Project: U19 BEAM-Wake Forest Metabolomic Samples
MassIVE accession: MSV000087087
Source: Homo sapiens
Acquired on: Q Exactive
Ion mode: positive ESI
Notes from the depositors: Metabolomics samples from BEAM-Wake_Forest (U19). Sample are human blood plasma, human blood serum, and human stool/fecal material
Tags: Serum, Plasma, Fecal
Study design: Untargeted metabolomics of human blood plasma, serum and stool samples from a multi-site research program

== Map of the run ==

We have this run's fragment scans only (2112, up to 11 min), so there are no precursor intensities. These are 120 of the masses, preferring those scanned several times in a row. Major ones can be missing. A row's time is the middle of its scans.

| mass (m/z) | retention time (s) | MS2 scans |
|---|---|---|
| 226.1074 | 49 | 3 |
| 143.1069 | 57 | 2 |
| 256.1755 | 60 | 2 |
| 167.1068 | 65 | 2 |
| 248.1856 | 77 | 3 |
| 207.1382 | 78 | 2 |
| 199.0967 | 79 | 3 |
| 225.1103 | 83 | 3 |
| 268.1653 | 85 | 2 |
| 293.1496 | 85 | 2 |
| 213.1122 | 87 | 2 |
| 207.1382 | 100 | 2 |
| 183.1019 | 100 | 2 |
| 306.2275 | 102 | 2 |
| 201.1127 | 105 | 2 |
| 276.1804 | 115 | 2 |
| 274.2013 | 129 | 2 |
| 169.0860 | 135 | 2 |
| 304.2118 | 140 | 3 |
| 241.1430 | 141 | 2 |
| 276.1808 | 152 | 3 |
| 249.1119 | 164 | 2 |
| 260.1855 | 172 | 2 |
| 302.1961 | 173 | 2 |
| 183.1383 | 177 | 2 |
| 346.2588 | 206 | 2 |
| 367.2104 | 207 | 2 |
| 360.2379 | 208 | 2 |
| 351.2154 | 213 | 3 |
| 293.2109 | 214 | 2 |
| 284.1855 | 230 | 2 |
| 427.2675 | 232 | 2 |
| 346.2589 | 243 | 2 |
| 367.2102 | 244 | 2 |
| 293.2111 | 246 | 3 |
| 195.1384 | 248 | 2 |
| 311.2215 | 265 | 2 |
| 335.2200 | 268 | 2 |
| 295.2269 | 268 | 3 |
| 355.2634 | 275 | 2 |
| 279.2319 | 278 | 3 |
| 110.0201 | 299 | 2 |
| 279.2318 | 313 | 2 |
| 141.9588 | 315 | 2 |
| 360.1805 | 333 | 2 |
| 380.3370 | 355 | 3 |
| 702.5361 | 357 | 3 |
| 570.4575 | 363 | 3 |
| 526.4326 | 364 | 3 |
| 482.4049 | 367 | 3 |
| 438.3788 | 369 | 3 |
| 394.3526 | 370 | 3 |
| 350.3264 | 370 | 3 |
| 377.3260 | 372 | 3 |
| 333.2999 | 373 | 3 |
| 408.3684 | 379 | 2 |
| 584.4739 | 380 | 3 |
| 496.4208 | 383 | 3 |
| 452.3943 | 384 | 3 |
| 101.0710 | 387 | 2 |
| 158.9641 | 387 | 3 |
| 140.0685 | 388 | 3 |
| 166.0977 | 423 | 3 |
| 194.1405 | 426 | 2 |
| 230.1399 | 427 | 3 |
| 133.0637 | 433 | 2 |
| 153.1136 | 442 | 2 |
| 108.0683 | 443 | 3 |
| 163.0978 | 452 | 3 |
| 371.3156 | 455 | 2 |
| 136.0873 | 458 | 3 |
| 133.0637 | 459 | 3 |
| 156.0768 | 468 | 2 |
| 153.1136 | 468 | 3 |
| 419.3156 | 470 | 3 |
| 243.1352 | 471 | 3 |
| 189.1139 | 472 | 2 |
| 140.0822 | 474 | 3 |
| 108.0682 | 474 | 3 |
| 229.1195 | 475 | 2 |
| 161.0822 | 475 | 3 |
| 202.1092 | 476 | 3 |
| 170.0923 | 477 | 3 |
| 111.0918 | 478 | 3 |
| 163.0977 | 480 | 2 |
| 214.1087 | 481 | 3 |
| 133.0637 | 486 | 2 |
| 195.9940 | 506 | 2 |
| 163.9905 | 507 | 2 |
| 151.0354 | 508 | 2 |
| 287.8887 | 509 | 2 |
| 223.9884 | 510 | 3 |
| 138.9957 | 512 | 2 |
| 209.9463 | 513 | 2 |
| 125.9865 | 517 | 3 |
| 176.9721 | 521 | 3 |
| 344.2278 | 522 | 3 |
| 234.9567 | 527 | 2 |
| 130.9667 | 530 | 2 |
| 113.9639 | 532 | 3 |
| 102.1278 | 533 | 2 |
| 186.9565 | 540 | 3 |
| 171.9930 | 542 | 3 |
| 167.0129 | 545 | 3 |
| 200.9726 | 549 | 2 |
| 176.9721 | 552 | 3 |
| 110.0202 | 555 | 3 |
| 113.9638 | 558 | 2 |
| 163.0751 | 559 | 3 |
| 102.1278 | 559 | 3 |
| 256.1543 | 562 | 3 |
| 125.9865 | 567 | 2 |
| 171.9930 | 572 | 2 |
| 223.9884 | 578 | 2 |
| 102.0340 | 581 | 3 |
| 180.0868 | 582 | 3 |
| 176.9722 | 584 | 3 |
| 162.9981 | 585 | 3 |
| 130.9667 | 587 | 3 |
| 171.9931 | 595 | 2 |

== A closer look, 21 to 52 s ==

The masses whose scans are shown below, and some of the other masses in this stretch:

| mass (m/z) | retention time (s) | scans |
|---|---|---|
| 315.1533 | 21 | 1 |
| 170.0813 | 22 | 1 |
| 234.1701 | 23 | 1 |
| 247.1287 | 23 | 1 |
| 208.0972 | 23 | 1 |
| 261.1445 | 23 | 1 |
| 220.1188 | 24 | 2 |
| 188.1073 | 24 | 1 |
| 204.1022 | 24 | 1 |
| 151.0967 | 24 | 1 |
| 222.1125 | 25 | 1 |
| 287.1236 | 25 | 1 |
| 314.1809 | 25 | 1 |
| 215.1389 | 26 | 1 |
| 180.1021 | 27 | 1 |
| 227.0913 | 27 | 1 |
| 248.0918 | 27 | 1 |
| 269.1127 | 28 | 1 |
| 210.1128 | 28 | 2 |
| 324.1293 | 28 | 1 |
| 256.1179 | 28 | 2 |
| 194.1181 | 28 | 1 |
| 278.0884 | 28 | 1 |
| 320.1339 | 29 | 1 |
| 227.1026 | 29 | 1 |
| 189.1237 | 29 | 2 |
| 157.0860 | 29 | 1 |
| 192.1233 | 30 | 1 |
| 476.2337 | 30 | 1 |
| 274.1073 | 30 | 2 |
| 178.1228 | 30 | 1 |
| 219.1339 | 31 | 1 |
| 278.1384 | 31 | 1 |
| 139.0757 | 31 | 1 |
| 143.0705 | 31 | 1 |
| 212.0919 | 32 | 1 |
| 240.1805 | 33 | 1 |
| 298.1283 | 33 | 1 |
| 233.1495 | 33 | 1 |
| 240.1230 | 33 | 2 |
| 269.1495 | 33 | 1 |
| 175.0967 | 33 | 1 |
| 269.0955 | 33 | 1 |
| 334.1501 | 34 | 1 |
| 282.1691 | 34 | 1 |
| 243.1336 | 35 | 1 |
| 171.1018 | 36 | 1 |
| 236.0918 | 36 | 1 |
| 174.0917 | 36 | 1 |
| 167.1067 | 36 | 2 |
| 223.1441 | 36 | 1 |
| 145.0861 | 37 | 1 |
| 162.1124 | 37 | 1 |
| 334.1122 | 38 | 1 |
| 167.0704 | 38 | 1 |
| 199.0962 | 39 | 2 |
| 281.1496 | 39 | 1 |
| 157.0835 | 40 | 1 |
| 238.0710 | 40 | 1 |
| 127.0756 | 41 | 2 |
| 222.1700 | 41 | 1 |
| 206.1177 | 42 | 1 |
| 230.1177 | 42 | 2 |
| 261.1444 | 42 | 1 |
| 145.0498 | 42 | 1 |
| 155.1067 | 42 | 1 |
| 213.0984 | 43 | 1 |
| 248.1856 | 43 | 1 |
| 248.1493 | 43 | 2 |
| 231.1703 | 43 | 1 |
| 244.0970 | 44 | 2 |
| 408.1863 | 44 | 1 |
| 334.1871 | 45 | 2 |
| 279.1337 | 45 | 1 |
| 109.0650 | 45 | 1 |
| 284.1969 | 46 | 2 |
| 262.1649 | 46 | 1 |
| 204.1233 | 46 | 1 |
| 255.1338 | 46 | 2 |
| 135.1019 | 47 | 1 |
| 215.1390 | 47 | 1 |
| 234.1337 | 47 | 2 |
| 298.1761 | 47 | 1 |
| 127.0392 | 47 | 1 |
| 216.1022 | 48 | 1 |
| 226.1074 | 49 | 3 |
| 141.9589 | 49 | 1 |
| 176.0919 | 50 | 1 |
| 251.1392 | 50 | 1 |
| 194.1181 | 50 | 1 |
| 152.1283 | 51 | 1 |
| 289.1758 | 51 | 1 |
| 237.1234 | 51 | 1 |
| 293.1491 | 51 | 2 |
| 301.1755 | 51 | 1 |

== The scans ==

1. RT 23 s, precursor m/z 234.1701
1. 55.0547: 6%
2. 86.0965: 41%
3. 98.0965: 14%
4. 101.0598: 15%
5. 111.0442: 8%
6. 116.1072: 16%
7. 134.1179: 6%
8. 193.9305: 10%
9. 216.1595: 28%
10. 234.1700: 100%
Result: C11H24NO4+; most likely C11H23NO4 as [M+H]+. No structure assigned. (p = 0.81).
Peak formulas, by exact mass: m/z 234.1700 C11H24NO4+ (precursor); m/z 216.1595 C11H22NO3+ loss of H2O; m/z 134.1179 C6H16NO2+; m/z 116.1072 C6H14NO+; m/z 111.0442 C6H7O2+; m/z 101.0598 C5H9O2+; m/z 98.0965 C6H12N+; m/z 86.0965 C5H12N+; m/z 55.0547 C4H7+

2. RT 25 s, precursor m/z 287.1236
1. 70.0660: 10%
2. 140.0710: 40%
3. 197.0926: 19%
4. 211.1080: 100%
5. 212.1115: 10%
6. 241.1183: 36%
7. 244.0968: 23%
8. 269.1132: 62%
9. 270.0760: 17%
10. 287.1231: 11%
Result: C12H19N2O6+; most likely C12H18N2O6 as [M+H]+. No structure assigned. (p = 0.81).
Peak formulas, by exact mass: m/z 287.1231 C12H19N2O6+ (precursor); m/z 269.1132 C12H17N2O5+ loss of H2O; m/z 241.1183 C11H17N2O4+ loss of CH2O2; m/z 211.1080 C10H15N2O3+ loss of C2H4O3; m/z 197.0926 C9H13N2O3+ loss of C3H6O3; m/z 140.0710 C7H10NO2+; m/z 70.0660 C4H8N+

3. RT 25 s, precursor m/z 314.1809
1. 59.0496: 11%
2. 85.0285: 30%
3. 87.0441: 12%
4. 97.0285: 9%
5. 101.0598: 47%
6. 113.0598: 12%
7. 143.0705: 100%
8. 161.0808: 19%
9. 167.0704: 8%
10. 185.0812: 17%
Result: C12H28NO8+; most likely C12H24O8 as [M+NH4]+. No structure assigned. (p = 0.81).
Peak formulas, by exact mass: m/z 185.0812 C9H13O4+; m/z 167.0704 C9H11O3+; m/z 161.0808 C7H13O4+; m/z 143.0705 C7H11O3+; m/z 113.0598 C6H9O2+; m/z 101.0598 C5H9O2+; m/z 97.0285 C5H5O2+; m/z 87.0441 C4H7O2+; m/z 85.0285 C4H5O2+; m/z 59.0496 C3H7O+

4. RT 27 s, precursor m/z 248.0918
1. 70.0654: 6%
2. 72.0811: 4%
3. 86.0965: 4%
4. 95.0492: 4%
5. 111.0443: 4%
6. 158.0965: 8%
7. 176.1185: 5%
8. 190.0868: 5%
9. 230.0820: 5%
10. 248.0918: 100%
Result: Ion formula C13H14NO4+; adduct and structure open. (p = 0.98).
Peak formulas, by exact mass: m/z 248.0918 C13H14NO4+ (precursor); m/z 230.0820 C13H12NO3+ loss of H2O; m/z 190.0868 C11H12NO2+ loss of C2H2O2; m/z 158.0965 C11H12N+ loss of C2H2O4; m/z 111.0443 C6H7O2+; m/z 95.0492 C6H7O+; m/z 70.0654 C4H8N+

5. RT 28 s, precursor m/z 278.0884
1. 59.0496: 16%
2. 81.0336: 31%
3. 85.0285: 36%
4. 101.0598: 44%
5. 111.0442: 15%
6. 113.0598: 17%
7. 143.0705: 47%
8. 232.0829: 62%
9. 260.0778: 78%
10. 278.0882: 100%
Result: Formula C11H11N5O4 ([M+H]+), rings plus double bonds: 9. No structure assigned.
Peak formulas, by exact mass: m/z 278.0882 C11H12N5O4+ (precursor); m/z 260.0778 C11H10N5O3+ loss of H2O; m/z 232.0829 C10H10N5O2+ loss of CH2O2; m/z 113.0598 C6H9O2+; m/z 111.0442 C6H7O2+; m/z 101.0598 C5H9O2+; m/z 85.0285 C4H5O2+; m/z 81.0336 C5H5O+; m/z 59.0496 C3H7O+

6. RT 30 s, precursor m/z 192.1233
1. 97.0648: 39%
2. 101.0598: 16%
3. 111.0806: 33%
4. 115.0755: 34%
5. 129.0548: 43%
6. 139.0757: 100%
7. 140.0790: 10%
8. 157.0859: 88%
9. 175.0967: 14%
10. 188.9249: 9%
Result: Ion formula C8H18NO4+; adduct and structure open. (p = 1.00).
Peak formulas, by exact mass: m/z 175.0967 C8H15O4+ loss of NH3; m/z 157.0859 C8H13O3+ loss of H2O + NH3; m/z 139.0757 C8H11O2+ loss of 2 H2O + NH3; m/z 129.0548 C6H9O3+; m/z 115.0755 C6H11O2+ loss of C2H7NO2; m/z 111.0806 C7H11O+; m/z 101.0598 C5H9O2+ loss of C3H9NO2; m/z 97.0648 C6H9O+

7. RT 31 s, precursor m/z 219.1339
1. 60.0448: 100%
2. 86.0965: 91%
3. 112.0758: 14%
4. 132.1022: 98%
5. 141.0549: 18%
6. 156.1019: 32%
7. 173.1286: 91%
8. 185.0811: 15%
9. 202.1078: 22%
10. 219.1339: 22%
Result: C9H19N2O4+; most likely C9H18N2O4 as [M+H]+. No structure assigned. (p = 0.99). Likely class: Carboxylic acids and derivatives.
Candidates for C9H18N2O4 [M+H]+, with the chance of each: Ser-Ile, CCC(C)C(NC(=O)C(N)CO)C(=O)O: 0.06; Serylleucine, CC(C)CC(NC(=O)C(N)CO)C(=O)O: 0.05; not listed: 0.89
Peak formulas, by exact mass: m/z 219.1339 C9H19N2O4+ (precursor); m/z 202.1078 C9H16NO4+ loss of NH3; m/z 173.1286 C8H17N2O2+ loss of CH2O2; m/z 156.1019 C8H14NO2+ loss of CH5NO2; m/z 141.0549 C7H9O3+; m/z 132.1022 C6H14NO2+ loss of C3H5NO2; m/z 112.0758 C6H10NO+; m/z 86.0965 C5H12N+; m/z 60.0448 C2H6NO+

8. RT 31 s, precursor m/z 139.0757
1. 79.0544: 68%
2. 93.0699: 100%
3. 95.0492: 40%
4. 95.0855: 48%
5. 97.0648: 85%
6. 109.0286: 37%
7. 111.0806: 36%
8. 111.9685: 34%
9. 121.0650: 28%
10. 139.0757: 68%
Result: Ion formula C8H11O2+; adduct and structure open. (p = 0.95).
Peak formulas, by exact mass: m/z 139.0757 C8H11O2+ (precursor); m/z 121.0650 C8H9O+ loss of H2O; m/z 111.0806 C7H11O+ loss of CO; m/z 109.0286 C6H5O2+ loss of C2H6; m/z 97.0648 C6H9O+ loss of C2H2O; m/z 95.0855 C7H11+ loss of CO2; m/z 95.0492 C6H7O+ loss of C2H4O; m/z 93.0699 C7H9+ loss of CH2O2; m/z 79.0544 C6H7+ loss of C2H4O2

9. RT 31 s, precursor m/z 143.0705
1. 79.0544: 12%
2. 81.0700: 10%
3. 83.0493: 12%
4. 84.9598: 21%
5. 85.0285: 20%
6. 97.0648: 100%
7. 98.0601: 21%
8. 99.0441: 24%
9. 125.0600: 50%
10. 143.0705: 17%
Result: Ion formula C7H11O3+; adduct and structure open. (p = 0.99).
Peak formulas, by exact mass: m/z 143.0705 C7H11O3+ (precursor); m/z 125.0600 C7H9O2+ loss of H2O; m/z 99.0441 C5H7O2+ loss of C2H4O; m/z 97.0648 C6H9O+ loss of CH2O2; m/z 85.0285 C4H5O2+ loss of C3H6O; m/z 83.0493 C5H7O+ loss of C2H4O2; m/z 81.0700 C6H9+ loss of CH2O3; m/z 79.0544 C6H7+ loss of CH2O2 + H2O

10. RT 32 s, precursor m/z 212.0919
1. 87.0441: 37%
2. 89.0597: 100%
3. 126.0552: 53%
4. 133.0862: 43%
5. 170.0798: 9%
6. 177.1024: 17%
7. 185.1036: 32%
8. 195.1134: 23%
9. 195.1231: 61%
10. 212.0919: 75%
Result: Ion formula C10H14NO4+; adduct and structure open. (p = 1.00).
Peak formulas, by exact mass: m/z 212.0919 C10H14NO4+ (precursor); m/z 126.0552 C6H8NO2+ loss of C4H6O2; m/z 89.0597 C4H9O2+; m/z 87.0441 C4H7O2+

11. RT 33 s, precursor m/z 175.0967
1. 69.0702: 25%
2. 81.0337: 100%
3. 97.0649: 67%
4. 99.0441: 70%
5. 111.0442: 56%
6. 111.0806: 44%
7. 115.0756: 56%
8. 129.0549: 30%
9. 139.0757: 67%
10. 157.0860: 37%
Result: Ion formula C8H15O4+; adduct and structure open. (p = 0.99).
Peak formulas, by exact mass: m/z 157.0860 C8H13O3+ loss of H2O; m/z 139.0757 C8H11O2+ loss of 2 H2O; m/z 129.0549 C6H9O3+ loss of C2H6O; m/z 115.0756 C6H11O2+ loss of C2H4O2; m/z 111.0806 C7H11O+ loss of CH2O2 + H2O; m/z 111.0442 C6H7O2+; m/z 99.0441 C5H7O2+ loss of C3H8O2; m/z 97.0649 C6H9O+ loss of C2H6O3; m/z 81.0337 C5H5O+; m/z 69.0702 C5H9+

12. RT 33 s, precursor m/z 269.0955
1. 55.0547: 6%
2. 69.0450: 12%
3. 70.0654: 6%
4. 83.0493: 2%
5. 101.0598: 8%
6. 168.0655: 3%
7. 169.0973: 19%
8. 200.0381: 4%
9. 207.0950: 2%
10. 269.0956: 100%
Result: Formula C12H16N2O3S ([M+H]+), rings plus double bonds: 6. No structure assigned.
Peak formulas, by exact mass: m/z 269.0956 C12H17N2O3S+ (precursor); m/z 207.0950 C11H15N2S+ loss of CH2O3; m/z 200.0381 C8H10NO3S+ loss of C4H7N; m/z 169.0973 C8H13N2O2+ loss of C4H4OS; m/z 168.0655 C8H10NO3+; m/z 101.0598 C5H9O2+; m/z 83.0493 C5H7O+; m/z 70.0654 C4H8N+; m/z 69.0450 C3H5N2+; m/z 55.0547 C4H7+

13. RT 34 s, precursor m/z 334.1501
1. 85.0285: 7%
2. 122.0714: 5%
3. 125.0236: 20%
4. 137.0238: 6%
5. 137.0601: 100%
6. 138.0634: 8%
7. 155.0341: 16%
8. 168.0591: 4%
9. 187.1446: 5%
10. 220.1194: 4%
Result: Ion formula C14H24NO8+; adduct and structure open. (p = 1.00). Likely class: Organooxygen compounds.
Peak formulas, by exact mass: m/z 155.0341 C7H7O4+; m/z 137.0601 C8H9O2+; m/z 137.0238 C7H5O3+; m/z 125.0236 C6H5O3+; m/z 85.0285 C4H5O2+

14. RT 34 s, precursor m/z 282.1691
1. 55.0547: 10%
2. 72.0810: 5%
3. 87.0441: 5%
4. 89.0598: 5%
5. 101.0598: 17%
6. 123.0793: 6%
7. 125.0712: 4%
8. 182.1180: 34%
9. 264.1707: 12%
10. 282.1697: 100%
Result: Low-mass fragments fit 101.0598 C5H9O2+, 89.0598 C4H9O2+, 87.0441 C4H7O2+, 72.0810 C4H10N+, 55.0547 C4H7+. No confident formula. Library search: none.

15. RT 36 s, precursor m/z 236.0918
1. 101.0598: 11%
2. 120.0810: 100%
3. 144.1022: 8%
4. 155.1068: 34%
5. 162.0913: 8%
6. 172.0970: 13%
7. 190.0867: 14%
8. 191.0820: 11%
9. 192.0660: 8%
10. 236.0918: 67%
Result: C12H14NO4+; most likely C12H13NO4 as [M+H]+. No structure assigned. (p = 0.92). Likely class: Carboxylic acids and derivatives.
Peak formulas, by exact mass: m/z 236.0918 C12H14NO4+ (precursor); m/z 192.0660 C10H10NO3+ loss of C2H4O; m/z 190.0867 C11H12NO2+ loss of CH2O2; m/z 162.0913 C10H12NO+ loss of C2H2O3; m/z 120.0810 C8H10N+; m/z 101.0598 C5H9O2+

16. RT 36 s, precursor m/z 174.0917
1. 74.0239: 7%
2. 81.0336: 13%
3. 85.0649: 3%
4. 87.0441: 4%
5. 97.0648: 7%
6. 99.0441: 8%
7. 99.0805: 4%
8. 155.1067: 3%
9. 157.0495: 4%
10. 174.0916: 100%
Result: Best ion formula, uncertain: C11H12NO+. A better scan would help confirm this.

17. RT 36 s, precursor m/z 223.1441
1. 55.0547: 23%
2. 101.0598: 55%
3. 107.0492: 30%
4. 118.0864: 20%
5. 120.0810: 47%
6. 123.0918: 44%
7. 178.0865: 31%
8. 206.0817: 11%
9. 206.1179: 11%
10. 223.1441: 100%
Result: Ion formula C12H19N2O2+; adduct and structure open. (p = 0.94).
Peak formulas, by exact mass: m/z 223.1441 C12H19N2O2+ (precursor); m/z 206.1179 C12H16NO2+ loss of NH3; m/z 178.0865 C10H12NO2+ loss of C2H7N; m/z 123.0918 C7H11N2+; m/z 120.0810 C8H10N+; m/z 118.0864 C5H12NO2+; m/z 107.0492 C7H7O+; m/z 101.0598 C5H9O2+; m/z 55.0547 C4H7+

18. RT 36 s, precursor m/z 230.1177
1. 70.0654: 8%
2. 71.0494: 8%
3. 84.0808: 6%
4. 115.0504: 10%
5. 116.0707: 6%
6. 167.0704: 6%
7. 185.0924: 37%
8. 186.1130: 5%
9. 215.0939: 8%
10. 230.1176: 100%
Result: Ion formula C14H16NO2+; adduct and structure open. A better scan would help confirm this.

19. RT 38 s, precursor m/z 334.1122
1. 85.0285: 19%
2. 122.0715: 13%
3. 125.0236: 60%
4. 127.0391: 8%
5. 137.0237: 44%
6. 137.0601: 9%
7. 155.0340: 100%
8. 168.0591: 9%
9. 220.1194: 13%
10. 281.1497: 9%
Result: Best ion formula, uncertain: C13H20NO9+. A better scan would help confirm this. (p = 0.64).
Peak formulas, by exact mass: m/z 155.0340 C7H7O4+; m/z 137.0601 C8H9O2+; m/z 137.0237 C7H5O3+; m/z 127.0391 C6H7O3+; m/z 125.0236 C6H5O3+; m/z 85.0285 C4H5O2+

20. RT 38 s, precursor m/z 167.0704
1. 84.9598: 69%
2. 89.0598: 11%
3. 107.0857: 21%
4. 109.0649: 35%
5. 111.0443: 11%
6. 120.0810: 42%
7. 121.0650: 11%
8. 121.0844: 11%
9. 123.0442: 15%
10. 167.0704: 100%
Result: Precursor loses CH2O2 to 121.0650. Low-mass fragments fit 123.0442 C7H7O2+, 121.0650 C8H9O+, 111.0443 C6H7O2+, 109.0649 C7H9O+, 107.0857 C8H11+, 89.0598 C4H9O2+. No confident formula. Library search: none.

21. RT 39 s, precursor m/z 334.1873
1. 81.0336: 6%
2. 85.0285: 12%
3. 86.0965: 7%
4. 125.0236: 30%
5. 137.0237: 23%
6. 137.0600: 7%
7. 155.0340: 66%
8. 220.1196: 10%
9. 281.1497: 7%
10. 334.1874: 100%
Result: Low-mass fragments fit 125.0236 C6H5O3+, 86.0965 C5H12N+, 85.0285 C4H5O2+, 81.0336 C5H5O+. No confident formula. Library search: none.

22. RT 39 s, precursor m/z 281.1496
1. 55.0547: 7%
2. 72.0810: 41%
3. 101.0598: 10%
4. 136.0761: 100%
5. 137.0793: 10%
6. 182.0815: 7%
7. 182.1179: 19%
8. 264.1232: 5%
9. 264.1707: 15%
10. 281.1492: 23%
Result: [M+H]+ of C14H20N2O4; a weak lead is Val-Tyr, CC(C)C(N)C(=O)NC(Cc1ccc(O)cc1)C(=O)O or something close to it. (p = 0.66). Likely class: Carboxylic acids and derivatives.
Candidates for C14H20N2O4 [M+H]+, with the chance of each: Val-Tyr, CC(C)C(N)C(=O)NC(Cc1ccc(O)cc1)C(=O)O: 0.21; Tyrosyl-Valine, CC(C)C(NC(=O)C(N)Cc1ccc(O)cc1)C(=O)O: 0.05; not listed: 0.74
Peak formulas, by exact mass: m/z 281.1492 C14H21N2O4+ (precursor); m/z 264.1232 C14H18NO4+ loss of NH3; m/z 182.1179 C10H16NO2+ loss of C4H5NO2; m/z 182.0815 C9H12NO3+ loss of C5H9NO; m/z 136.0761 C8H10NO+; m/z 101.0598 C5H9O2+; m/z 72.0810 C4H10N+; m/z 55.0547 C4H7+

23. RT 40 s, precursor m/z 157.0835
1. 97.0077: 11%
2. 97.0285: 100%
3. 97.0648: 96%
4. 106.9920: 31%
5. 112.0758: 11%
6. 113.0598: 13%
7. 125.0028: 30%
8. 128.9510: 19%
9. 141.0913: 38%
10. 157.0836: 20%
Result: Best ion formula, uncertain: C6H14NaO3+. A better scan would help confirm this. Much of the strong signal is not assigned to this ion.

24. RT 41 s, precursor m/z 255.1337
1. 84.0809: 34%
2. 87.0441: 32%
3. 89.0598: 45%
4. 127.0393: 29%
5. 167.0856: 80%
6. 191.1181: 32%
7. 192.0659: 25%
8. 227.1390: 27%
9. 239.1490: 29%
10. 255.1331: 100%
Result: C12H19N2O4+; most likely C12H18N2O4 as [M+H]+. No structure assigned. A better scan would help confirm this. (p = 0.74).
Peak formulas, by exact mass: m/z 255.1331 C12H19N2O4+ (precursor); m/z 227.1390 C11H19N2O3+ loss of CO; m/z 192.0659 C10H10NO3+; m/z 191.1181 C11H15N2O+ loss of CH2O2 + H2O; m/z 127.0393 C6H7O3+; m/z 89.0598 C4H9O2+; m/z 87.0441 C4H7O2+; m/z 84.0809 C5H10N+

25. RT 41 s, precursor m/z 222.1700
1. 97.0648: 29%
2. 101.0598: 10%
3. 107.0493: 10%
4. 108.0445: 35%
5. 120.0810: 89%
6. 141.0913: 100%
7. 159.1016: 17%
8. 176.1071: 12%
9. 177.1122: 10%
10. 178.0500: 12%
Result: Ion formula C10H24NO4+; adduct and structure open. (p = 0.98).
Peak formulas, by exact mass: m/z 177.1122 C8H17O4+ loss of C2H7N; m/z 159.1016 C8H15O3+; m/z 141.0913 C8H13O2+; m/z 107.0493 C7H7O+; m/z 101.0598 C5H9O2+; m/z 97.0648 C6H9O+

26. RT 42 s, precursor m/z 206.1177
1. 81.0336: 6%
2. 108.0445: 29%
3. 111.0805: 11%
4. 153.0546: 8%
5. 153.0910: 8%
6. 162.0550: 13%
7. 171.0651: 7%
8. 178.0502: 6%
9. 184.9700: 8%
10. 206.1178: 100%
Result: C12H16NO2+; most likely C12H15NO2 as [M+H]+. No structure assigned. (p = 0.80).
Peak formulas, by exact mass: m/z 206.1178 C12H16NO2+ (precursor); m/z 162.0550 C9H8NO2+ loss of C3H8; m/z 153.0910 C9H13O2+ loss of C3H3N; m/z 111.0805 C7H11O+ loss of C5H5NO; m/z 108.0445 C6H6NO+ loss of C6H10O; m/z 81.0336 C5H5O+

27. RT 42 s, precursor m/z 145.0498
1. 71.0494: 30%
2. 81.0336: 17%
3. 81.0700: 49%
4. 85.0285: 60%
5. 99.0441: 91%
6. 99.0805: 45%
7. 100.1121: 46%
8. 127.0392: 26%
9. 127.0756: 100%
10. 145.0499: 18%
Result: Best ion formula, uncertain: C6H9O4+.

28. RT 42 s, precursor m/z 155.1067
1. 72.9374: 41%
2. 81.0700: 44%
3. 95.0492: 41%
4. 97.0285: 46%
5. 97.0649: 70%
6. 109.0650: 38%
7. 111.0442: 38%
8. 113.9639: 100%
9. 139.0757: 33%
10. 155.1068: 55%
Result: C9H15O2+; most likely C9H14O2 as [M+H]+. No structure assigned. (p = 0.96).
Candidates for C9H14O2 [M+H]+, with the chance of each: 4-methyloct-3-ene-2,7-dione, CC(=O)C=C(C)CCC(C)=O: 0.06; 3-methyloct-3-ene-2,7-dione, CC(=O)CCC=C(C)C(C)=O: 0.06; not listed: 0.88
Peak formulas, by exact mass: m/z 155.1068 C9H15O2+ (precursor); m/z 139.0757 C8H11O2+ loss of CH4; m/z 111.0442 C6H7O2+ loss of C3H8; m/z 109.0650 C7H9O+ loss of C2H6O; m/z 97.0649 C6H9O+ loss of C3H6O; m/z 97.0285 C5H5O2+ loss of C4H10; m/z 95.0492 C6H7O+ loss of C3H8O; m/z 81.0700 C6H9+ loss of C3H6O2

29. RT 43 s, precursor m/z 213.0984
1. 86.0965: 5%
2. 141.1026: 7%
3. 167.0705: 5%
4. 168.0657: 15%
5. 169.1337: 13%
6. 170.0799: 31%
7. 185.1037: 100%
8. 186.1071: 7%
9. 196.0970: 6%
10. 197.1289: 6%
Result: Best ion formula, uncertain: C8H13N4O3+. (p = 0.61).
Peak formulas, by exact mass: m/z 185.1037 C7H13N4O2+ loss of CO; m/z 170.0799 C6H10N4O2+•; m/z 141.1026 C7H13N2O+ loss of CN2O2; m/z 86.0965 C5H12N+

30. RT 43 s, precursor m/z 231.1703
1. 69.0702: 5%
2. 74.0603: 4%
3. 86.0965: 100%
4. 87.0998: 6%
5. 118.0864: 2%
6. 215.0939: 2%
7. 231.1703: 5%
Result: [M+H]+ of C11H22N2O3; a weak lead is H-Ile-Val-OH, CCC(C)C(N)C(=O)NC(C(=O)O)C(C)C or something close to it. (p = 0.51). Likely class: Carboxylic acids and derivatives.
Peak formulas, by exact mass: m/z 231.1703 C11H23N2O3+ (precursor); m/z 86.0965 C5H12N+; m/z 74.0603 C3H8NO+; m/z 69.0702 C5H9+

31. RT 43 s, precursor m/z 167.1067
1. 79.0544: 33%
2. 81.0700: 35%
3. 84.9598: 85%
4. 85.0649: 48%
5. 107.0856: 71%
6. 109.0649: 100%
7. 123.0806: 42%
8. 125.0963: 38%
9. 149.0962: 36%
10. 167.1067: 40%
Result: Precursor loses H2O to 149.0962, C2H2O to 125.0963, C2H4O2 to 107.0856. Low-mass fragments fit 149.0962 C10H13O+, 125.0963 C8H13O+, 123.0806 C8H11O+, 109.0649 C7H9O+, 107.0856 C8H11+, 85.0649 C5H9O+, 81.0700 C6H9+, 79.0544 C6H7+. No confident formula. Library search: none.

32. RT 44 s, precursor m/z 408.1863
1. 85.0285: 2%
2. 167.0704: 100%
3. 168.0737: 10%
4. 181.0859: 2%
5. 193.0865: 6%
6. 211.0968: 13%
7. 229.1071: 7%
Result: [M+NH4]+ of C17H26O10; a weak lead is COc1cc(CC(O)CO)cc(OC)c1OC1OC(CO)C(O)C(O)C1O or something close to it. (p = 0.53).
Peak formulas, by exact mass: m/z 229.1071 C11H17O5+; m/z 211.0968 C11H15O4+; m/z 193.0865 C11H13O3+; m/z 167.0704 C9H11O3+

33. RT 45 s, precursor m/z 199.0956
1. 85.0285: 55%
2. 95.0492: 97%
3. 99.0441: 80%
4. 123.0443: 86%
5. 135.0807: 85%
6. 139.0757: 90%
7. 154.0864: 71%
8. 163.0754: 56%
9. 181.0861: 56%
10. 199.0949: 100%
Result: Precursor loses H2O to 181.0861, 2 H2O to 163.0754, C2H4O2 to 139.0757, CH2O2 + H2O to 135.0807. Low-mass fragments fit 154.0864 C8H12NO2+, 139.0757 C8H11O2+, 135.0807 C9H11O+, 123.0443 C7H7O2+, 99.0441 C5H7O2+, 95.0492 C6H7O+, 85.0285 C4H5O2+. No confident formula. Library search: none.

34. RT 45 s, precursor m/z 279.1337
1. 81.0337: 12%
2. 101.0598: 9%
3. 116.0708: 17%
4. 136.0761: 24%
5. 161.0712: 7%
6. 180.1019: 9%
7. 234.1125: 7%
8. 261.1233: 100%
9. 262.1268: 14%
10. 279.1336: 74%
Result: C14H19N2O4+; most likely C14H18N2O4 as [M+H]+. No structure assigned. (p = 0.93). Likely class: Carboxylic acids and derivatives.
Peak formulas, by exact mass: m/z 279.1336 C14H19N2O4+ (precursor); m/z 261.1233 C14H17N2O3+ loss of H2O; m/z 234.1125 C13H16NO3+ loss of CH3NO; m/z 180.1019 C10H14NO2+ loss of C4H5NO2; m/z 161.0712 C9H9N2O+; m/z 136.0761 C8H10NO+; m/z 116.0708 C5H10NO2+; m/z 101.0598 C5H9O2+; m/z 81.0337 C5H5O+

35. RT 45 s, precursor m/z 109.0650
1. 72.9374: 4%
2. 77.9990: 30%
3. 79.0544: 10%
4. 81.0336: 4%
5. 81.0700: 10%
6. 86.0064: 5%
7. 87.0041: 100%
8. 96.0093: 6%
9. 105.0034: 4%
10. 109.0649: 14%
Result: Ion formula C7H9O+; adduct and structure open. This ion alone may not settle the call. Much of the strong signal is not assigned to this ion.

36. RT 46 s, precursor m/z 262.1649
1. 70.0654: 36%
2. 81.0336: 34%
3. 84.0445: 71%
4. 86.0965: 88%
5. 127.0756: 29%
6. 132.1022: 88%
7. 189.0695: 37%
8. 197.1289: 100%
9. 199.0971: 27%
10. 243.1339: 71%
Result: Ion formula C12H24NO5+; adduct and structure open. A better scan would help confirm this. (p = 0.95).
Peak formulas, by exact mass: m/z 199.0971 C10H15O4+; m/z 127.0756 C7H11O2+; m/z 81.0336 C5H5O+

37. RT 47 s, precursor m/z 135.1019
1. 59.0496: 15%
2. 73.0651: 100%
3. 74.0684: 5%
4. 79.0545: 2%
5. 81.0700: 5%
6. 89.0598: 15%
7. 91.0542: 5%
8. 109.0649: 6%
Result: [M+H]+ of C6H14O3; a weak lead is 2-(2-Ethoxyethoxy)ethanol, CCOCCOCCO or something close to it. (p = 0.53). Likely class: Organooxygen compounds.
Candidates for C6H14O3 [M+H]+, with the chance of each: 2-(2-Ethoxyethoxy)ethanol, CCOCCOCCO: 0.47; not listed: 0.53
Peak formulas, by exact mass: m/z 89.0598 C4H9O2+ loss of C2H6O; m/z 81.0700 C6H9+ loss of 3 H2O; m/z 73.0651 C4H9O+ loss of C2H6O2; m/z 59.0496 C3H7O+ loss of C3H8O2

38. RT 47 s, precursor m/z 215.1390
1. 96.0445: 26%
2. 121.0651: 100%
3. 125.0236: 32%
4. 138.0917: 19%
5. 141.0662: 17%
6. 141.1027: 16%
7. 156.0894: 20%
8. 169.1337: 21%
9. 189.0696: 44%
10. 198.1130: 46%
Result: C10H19N2O3+; most likely C10H18N2O3 as [M+H]+. No structure assigned. (p = 0.90).
Peak formulas, by exact mass: m/z 198.1130 C10H16NO3+ loss of NH3; m/z 169.1337 C9H17N2O+ loss of CH2O2; m/z 141.1027 C7H13N2O+ loss of C3H6O2; m/z 141.0662 C6H9N2O2+ loss of C4H10O; m/z 138.0917 C8H12NO+ loss of C2H7NO2; m/z 121.0651 C8H9O+; m/z 96.0445 C5H6NO+

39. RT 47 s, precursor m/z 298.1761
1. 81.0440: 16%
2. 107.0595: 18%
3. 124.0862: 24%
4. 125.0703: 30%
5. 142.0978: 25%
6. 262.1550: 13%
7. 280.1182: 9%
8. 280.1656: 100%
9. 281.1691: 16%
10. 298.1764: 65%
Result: Best ion formula, uncertain: C14H24N3O4+. A better scan would help confirm this. (p = 0.73).
Peak formulas, by exact mass: m/z 298.1764 C14H24N3O4+ (precursor); m/z 280.1656 C14H22N3O3+ loss of H2O; m/z 262.1550 C14H20N3O2+ loss of 2 H2O; m/z 142.0978 C6H12N3O+; m/z 125.0703 C6H9N2O+; m/z 124.0862 C6H10N3+; m/z 107.0595 C6H7N2+; m/z 81.0440 C4H5N2+

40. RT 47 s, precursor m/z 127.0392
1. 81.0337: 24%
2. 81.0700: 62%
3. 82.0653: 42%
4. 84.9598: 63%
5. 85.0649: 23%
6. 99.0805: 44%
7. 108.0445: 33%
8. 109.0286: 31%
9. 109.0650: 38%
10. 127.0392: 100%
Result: Best ion formula, uncertain: C6H7O3+. Much of the strong signal is not assigned to this ion.

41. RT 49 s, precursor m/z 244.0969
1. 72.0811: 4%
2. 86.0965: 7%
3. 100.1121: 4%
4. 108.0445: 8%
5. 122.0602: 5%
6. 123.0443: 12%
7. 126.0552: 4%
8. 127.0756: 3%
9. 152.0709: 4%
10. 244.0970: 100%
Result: Best ion formula, uncertain: C14H14NO3+. (p = 0.84).
Peak formulas, by exact mass: m/z 244.0970 C14H14NO3+ (precursor); m/z 152.0709 C8H10NO2+ loss of C6H4O; m/z 126.0552 C6H8NO2+; m/z 123.0443 C7H7O2+; m/z 122.0602 C7H8NO+; m/z 108.0445 C6H6NO+

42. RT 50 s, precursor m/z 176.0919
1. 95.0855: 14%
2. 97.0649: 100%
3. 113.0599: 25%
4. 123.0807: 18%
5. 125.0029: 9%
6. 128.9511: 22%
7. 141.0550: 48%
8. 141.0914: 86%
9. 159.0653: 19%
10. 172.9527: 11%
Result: Ion formula C7H14NO4+; adduct and structure open. (p = 1.00).
Peak formulas, by exact mass: m/z 159.0653 C7H11O4+ loss of NH3; m/z 141.0550 C7H9O3+ loss of H2O + NH3; m/z 113.0599 C6H9O2+ loss of CH5NO2; m/z 97.0649 C6H9O+ loss of CH5NO3

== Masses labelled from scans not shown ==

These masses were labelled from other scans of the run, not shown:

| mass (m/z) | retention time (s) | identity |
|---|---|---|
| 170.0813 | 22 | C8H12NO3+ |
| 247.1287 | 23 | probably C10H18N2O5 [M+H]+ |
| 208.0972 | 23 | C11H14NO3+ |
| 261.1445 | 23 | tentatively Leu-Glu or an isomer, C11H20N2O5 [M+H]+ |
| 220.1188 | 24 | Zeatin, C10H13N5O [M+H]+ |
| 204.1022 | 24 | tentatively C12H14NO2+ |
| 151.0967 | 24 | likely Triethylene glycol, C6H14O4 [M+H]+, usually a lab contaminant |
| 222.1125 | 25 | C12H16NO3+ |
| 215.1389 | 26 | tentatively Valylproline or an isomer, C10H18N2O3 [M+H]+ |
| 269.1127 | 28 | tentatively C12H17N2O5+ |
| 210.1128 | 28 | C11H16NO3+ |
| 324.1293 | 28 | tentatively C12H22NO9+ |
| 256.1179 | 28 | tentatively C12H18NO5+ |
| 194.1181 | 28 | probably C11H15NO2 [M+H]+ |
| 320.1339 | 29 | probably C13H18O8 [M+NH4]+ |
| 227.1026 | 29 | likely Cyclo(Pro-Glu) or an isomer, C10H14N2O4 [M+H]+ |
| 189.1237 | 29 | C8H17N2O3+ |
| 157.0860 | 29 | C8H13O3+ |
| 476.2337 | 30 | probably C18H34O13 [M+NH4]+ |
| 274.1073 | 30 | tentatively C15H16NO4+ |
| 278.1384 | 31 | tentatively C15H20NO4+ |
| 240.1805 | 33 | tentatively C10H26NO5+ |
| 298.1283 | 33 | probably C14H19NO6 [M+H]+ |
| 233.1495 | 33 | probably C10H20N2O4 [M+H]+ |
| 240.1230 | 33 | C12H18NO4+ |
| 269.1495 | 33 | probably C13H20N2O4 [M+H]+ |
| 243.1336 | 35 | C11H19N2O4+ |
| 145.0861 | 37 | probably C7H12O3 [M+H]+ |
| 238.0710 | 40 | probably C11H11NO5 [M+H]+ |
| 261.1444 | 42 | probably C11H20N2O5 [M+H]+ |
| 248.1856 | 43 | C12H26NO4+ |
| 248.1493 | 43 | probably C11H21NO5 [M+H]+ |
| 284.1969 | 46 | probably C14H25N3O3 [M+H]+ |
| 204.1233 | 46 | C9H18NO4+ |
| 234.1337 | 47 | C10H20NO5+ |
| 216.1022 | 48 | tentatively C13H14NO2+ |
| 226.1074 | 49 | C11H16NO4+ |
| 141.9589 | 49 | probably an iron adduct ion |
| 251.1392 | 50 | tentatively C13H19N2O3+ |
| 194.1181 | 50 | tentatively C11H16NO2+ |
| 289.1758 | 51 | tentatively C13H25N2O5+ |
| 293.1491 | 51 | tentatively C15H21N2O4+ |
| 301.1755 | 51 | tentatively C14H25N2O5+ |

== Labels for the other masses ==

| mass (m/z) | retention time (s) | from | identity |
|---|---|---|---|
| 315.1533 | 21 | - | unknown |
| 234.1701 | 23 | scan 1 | probably C11H23NO4 [M+H]+ |
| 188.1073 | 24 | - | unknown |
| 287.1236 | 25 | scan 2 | probably C12H18N2O6 [M+H]+ |
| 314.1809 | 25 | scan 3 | probably C12H24O8 [M+NH4]+ |
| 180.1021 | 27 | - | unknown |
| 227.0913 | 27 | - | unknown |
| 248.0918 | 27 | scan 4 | C13H14NO4+ |
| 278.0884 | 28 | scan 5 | probably C11H11N5O4 [M+H]+ |
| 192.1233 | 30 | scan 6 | C8H18NO4+ |
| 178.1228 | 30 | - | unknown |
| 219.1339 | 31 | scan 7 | probably C9H18N2O4 [M+H]+ |
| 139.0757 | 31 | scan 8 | C8H11O2+ |
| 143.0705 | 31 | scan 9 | C7H11O3+ |
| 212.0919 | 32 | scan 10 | C10H14NO4+ |
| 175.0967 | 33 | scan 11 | C8H15O4+ |
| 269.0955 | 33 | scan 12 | probably C12H16N2O3S [M+H]+ |
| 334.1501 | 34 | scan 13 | C14H24NO8+ |
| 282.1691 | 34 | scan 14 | unknown |
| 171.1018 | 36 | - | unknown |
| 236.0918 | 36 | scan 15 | probably C12H13NO4 [M+H]+ |
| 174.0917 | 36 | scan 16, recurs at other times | tentatively C11H12NO+ (perhaps background, or a peak's tail) |
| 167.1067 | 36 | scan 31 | unknown |
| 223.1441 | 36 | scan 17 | C12H19N2O2+ |
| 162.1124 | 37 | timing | probably [M+NH4]+ of the molecule that gives 145.0861 (C7H12O3) |
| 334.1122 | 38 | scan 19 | tentatively C13H20NO9+ |
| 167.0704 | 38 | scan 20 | unknown |
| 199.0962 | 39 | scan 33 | unknown |
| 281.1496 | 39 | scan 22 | tentatively Val-Tyr or an isomer, C14H20N2O4 [M+H]+ |
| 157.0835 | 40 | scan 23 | tentatively C6H14NaO3+ (the spectrum may be mixed) |
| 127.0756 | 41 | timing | probably [M+H-H2O]+ of the molecule that gives 145.0861 (C7H12O3) |
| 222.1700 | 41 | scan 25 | C10H24NO4+ |
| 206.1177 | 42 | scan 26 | probably C12H15NO2 [M+H]+ |
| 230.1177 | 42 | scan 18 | probably C14H16NO2+ |
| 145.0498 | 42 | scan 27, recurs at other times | tentatively C6H9O4+ (perhaps background, or a peak's tail) |
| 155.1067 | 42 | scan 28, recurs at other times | probably C9H14O2 [M+H]+ (perhaps background, or a peak's tail) |
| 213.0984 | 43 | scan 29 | tentatively C8H13N4O3+ |
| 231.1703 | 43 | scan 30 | tentatively H-Ile-Val-OH or an isomer, C11H22N2O3 [M+H]+ |
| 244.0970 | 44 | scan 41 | tentatively C14H14NO3+ |
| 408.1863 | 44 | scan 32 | tentatively COc1cc(CC(O)CO)cc(OC)c1OC1OC(CO)C(O)C(O)C1O or an isomer, C17H26O10 [M+NH4]+ |
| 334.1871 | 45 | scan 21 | unknown |
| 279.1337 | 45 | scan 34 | probably C14H18N2O4 [M+H]+ |
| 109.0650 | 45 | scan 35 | probably C7H9O+ (the spectrum may be mixed) |
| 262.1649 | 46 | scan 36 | probably C12H24NO5+ |
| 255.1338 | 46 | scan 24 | probably C12H18N2O4 [M+H]+ |
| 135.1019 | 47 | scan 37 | tentatively 2-(2-Ethoxyethoxy)ethanol or an isomer, C6H14O3 [M+H]+, usually a lab contaminant |
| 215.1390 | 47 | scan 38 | probably C10H18N2O3 [M+H]+ |
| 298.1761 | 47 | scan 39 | tentatively C14H24N3O4+ |
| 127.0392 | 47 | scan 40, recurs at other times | tentatively C6H7O3+ (the spectrum may be mixed) (perhaps background, or a peak's tail) |
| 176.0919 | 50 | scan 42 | C7H14NO4+ |
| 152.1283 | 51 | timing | probably [M+NH4]+ of the molecule that gives 135.1019 (tentatively 2-(2-Ethoxyethoxy)ethanol or an isomer), usually a lab contaminant |
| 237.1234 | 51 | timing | probably [M+H-H2O]+ of the molecule that gives 255.1338 (C12H18N2O4) |

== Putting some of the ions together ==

- At 37 s, 3 masses probably come from one molecule, C7H12O3: 145.0861 [M+H]+, 162.1124 [M+NH4]+ and 127.0756 [M+H-H2O]+.
- At 46 s, 2 masses probably come from one molecule, C12H18N2O4: 255.1338 [M+H]+ and 237.1234 [M+H-H2O]+.
- At 47 s, 2 masses probably come from one molecule, tentatively 2-(2-Ethoxyethoxy)ethanol or an isomer (C6H14O3), usually a lab contaminant: 135.1019 [M+H]+ and 152.1283 [M+NH4]+.